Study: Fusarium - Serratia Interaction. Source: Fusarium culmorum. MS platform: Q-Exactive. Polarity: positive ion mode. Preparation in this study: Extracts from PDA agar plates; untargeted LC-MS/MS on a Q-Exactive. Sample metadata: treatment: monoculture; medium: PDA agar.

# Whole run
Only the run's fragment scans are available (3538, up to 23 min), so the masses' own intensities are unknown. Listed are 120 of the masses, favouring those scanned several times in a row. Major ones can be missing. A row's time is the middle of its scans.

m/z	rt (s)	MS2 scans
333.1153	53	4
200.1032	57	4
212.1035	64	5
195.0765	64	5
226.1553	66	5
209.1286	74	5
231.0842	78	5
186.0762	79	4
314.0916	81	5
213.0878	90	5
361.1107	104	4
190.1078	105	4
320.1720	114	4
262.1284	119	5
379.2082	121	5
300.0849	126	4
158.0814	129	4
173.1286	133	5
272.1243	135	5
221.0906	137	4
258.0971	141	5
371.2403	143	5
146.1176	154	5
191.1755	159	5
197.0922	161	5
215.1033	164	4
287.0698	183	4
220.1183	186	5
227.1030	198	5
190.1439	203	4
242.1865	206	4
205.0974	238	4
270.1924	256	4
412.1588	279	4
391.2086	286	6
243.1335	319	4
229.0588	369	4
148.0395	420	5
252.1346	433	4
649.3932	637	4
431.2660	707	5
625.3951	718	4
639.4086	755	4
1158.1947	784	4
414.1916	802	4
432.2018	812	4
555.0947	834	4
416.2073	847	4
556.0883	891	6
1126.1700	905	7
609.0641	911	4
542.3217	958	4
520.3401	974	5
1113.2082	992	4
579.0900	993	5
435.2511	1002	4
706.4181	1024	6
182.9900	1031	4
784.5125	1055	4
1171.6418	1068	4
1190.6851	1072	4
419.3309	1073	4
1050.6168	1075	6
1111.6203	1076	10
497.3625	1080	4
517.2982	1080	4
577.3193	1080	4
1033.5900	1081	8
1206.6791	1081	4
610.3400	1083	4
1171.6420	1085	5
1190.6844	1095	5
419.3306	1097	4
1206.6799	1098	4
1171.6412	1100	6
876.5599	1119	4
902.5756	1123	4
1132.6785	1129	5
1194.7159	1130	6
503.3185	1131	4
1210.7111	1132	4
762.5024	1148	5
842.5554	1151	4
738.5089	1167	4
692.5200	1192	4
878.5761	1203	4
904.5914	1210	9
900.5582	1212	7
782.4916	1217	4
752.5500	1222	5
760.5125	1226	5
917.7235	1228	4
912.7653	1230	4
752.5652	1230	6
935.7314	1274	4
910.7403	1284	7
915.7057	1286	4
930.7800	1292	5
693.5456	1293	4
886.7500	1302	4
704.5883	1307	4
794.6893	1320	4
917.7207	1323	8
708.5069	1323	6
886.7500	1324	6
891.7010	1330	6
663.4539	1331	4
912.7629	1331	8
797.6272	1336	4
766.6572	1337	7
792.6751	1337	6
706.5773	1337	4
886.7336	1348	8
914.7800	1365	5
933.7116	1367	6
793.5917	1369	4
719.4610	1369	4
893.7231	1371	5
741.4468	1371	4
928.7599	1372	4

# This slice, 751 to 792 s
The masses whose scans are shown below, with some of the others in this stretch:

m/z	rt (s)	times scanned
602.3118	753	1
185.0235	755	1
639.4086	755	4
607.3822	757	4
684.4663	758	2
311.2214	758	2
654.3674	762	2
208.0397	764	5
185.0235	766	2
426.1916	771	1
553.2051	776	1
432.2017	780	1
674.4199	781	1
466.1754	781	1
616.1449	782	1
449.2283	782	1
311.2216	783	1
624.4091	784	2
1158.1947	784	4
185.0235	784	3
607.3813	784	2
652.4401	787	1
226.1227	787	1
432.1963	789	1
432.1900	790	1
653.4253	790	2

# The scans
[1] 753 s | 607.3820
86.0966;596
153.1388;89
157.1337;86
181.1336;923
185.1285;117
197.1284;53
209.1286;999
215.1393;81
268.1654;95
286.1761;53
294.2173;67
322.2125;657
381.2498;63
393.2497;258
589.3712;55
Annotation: Ion formula probably C30H51N6O7+.
Chance of each structure for C30H50N6O7 [M+H]+: fusahexin, CC(C)CC1NC(=O)C(C)NC(=O)C(CC(C)C)NC(=O)C(CC(C)C)NC(=O)C2CCC3OC(C)C(NC1=O)C(=O)N32 10%; CCC(C)C1NC(=O)C2CC=CN2C(=O)C(C(C)O)NC(=O)C(CC(C)C)NC(=O)C(C)NC(=O)C(CC(C)C)NC1=O (in silico) 7%; not listed 83%

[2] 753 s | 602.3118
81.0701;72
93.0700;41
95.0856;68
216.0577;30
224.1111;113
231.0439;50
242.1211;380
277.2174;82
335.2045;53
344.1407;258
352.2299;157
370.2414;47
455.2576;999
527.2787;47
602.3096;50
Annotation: Small ions: 95.0856 C7H11+, 81.0701 C6H9+.

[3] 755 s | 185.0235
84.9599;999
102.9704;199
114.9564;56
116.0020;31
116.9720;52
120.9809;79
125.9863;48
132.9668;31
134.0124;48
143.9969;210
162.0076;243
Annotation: Reads as calcium adduct ion (CaC5H9N2O3+).

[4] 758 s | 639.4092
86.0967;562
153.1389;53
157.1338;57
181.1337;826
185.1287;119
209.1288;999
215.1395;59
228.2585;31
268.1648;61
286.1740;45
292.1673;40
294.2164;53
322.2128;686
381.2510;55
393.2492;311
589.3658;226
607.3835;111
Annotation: Losses from the precursor: CH4O to 607.3835. Ion formula probably C31H55N6O8+.

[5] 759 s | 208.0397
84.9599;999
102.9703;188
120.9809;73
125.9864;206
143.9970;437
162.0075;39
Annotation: Reads as calcium adduct ion (CaC7H10N3O2+).

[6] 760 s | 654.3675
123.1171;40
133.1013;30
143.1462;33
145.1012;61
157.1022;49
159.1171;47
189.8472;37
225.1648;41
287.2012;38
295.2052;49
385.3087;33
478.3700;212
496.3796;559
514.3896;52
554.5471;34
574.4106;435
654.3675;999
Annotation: Losses from the precursor: SO3 to 574.4106. Small ions: 159.1171 C12H15+, 157.1022 C12H13+, 145.1012 C11H13+, 133.1013 C10H13+, 123.1171 C9H15+. Tentative formulas, best first: C34H56NO9S+ 0.46.

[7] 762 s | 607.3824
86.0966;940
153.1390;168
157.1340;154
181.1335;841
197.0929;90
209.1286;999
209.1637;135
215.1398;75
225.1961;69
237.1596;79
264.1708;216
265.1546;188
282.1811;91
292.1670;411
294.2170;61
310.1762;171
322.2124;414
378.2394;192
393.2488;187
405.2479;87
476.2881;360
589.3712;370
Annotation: Losses from the precursor: H2O to 589.3712. Ion C30H51N6O7+, likely [M+H]+ of C30H50N6O7; structure open. Likely class: Carboxylic acids and derivatives.

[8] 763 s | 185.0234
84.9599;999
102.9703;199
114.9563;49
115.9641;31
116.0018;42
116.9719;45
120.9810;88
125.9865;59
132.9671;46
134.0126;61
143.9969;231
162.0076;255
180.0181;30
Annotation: Reads as calcium adduct ion (CaC5H9N2O3+).

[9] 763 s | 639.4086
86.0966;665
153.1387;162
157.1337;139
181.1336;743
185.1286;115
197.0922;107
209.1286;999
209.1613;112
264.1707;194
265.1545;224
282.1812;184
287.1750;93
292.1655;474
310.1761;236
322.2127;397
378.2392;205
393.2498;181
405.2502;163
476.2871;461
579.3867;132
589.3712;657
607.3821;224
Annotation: Losses from the precursor: CH4O to 607.3821, C2H4O2 to 579.3867. Ion formula probably C31H55N6O8+. This ion alone may not settle the call.

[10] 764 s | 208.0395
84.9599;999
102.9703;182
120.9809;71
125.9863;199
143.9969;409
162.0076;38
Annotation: Reads as calcium adduct ion (CaC7H10N3O2+).

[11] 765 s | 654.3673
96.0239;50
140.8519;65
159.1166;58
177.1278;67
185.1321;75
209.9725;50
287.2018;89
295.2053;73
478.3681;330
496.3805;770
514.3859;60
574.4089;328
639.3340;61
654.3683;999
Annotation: Losses from the precursor: SO3 to 574.4089. Small ions: 159.1166 C12H15+. Tentative formulas, best first: C34H56NO9S+ 0.16.

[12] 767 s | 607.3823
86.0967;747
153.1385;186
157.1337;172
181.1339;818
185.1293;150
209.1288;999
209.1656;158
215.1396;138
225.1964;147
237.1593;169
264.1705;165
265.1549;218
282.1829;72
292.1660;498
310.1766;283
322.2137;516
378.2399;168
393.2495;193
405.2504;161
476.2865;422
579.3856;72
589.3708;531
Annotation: Losses from the precursor: H2O to 589.3708. Ion C30H51N6O7+, likely [M+H]+ of C30H50N6O7; structure open. Likely class: Carboxylic acids and derivatives.

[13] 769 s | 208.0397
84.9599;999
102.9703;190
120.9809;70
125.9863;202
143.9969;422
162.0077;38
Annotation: Reads as calcium adduct ion (CaC7H10N3O2+).

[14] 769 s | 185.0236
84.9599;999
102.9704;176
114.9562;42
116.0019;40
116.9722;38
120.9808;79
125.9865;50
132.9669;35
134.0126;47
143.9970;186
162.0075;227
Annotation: Reads as calcium adduct ion (CaC5H9N2O3+).

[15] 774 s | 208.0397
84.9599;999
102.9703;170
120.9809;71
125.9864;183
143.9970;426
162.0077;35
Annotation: Reads as calcium adduct ion (CaC7H10N3O2+).

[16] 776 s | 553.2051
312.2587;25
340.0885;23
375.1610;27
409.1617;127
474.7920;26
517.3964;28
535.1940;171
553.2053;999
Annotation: Losses from the precursor: H2O to 535.1940. Ion formula probably C28H34NaO10+.

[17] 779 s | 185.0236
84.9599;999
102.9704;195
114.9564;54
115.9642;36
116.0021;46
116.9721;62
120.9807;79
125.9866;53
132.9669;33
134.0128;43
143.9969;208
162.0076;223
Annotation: Reads as calcium adduct ion (CaC5H9N2O3+).

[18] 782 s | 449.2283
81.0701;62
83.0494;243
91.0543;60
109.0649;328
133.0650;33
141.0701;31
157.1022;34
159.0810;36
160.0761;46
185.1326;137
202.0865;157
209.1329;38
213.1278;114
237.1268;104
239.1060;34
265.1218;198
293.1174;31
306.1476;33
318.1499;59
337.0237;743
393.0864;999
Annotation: Small ions: 109.0649 C7H9O+, 91.0543 C7H7+, 83.0494 C5H7O+, 81.0701 C6H9+.

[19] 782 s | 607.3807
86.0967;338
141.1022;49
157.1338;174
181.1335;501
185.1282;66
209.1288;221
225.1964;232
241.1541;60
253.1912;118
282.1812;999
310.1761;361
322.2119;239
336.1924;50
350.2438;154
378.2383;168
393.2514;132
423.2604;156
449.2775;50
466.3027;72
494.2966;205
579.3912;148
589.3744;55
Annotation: Tentatively fusahexin, CC(C)CC1NC(=O)C(C)NC(=O)C(CC(C)C)NC(=O)C(CC(C)C)NC(=O)C2CCC3OC(C)C(NC1=O)C(=O)N32 or a related isomer (C30H50N6O7, [M+H]+). Likely class: Carboxylic acids and derivatives.
Chance of each structure for C30H50N6O7 [M+H]+: fusahexin, CC(C)CC1NC(=O)C(C)NC(=O)C(CC(C)C)NC(=O)C(CC(C)C)NC(=O)C2CCC3OC(C)C(NC1=O)C(=O)N32 39%; not listed 61%

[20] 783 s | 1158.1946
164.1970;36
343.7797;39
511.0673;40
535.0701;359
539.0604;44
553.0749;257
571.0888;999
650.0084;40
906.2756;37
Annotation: Ion formula probably C60H40NO24+. This ion alone may not settle the call. Some main peaks are unassigned, so the spectrum may be mixed.

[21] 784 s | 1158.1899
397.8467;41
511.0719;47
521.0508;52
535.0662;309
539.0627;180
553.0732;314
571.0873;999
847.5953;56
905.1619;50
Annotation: Ion formula probably C60H40NO24+. This ion alone may not settle the call. Some main peaks are unassigned, so the spectrum may be mixed.

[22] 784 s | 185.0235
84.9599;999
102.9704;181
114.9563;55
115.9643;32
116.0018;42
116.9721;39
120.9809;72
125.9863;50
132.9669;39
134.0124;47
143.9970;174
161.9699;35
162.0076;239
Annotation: Reads as calcium adduct ion (CaC5H9N2O3+).

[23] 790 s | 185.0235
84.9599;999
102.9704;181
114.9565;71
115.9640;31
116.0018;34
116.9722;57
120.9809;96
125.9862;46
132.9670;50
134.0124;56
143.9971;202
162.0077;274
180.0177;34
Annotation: Reads as calcium adduct ion (CaC5H9N2O3+).

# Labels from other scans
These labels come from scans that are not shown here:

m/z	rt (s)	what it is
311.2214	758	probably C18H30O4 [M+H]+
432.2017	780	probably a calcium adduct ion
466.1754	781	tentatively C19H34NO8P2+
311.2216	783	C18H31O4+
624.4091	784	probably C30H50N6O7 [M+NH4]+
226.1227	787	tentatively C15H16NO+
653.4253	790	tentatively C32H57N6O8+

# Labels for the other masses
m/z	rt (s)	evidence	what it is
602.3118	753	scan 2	unknown
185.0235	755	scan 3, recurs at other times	probably a calcium adduct ion (perhaps background, or a peak's tail)
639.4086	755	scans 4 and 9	tentatively C31H55N6O8+
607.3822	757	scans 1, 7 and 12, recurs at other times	probably C30H50N6O7 [M+H]+ (perhaps background, or a peak's tail)
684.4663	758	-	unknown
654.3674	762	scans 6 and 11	unknown
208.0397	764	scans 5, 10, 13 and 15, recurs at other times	probably a calcium adduct ion (perhaps background, or a peak's tail)
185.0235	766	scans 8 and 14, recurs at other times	probably a calcium adduct ion (perhaps background, or a peak's tail)
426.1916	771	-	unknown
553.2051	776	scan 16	tentatively C28H34NaO10+
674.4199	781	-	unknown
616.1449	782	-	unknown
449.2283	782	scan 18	unknown
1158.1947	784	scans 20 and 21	tentatively C60H40NO24+ (the spectrum may be mixed)
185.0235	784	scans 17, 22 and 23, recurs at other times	probably a calcium adduct ion (perhaps background, or a peak's tail)
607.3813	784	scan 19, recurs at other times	tentatively fusahexin or an isomer, C30H50N6O7 [M+H]+ (perhaps background, or a peak's tail)
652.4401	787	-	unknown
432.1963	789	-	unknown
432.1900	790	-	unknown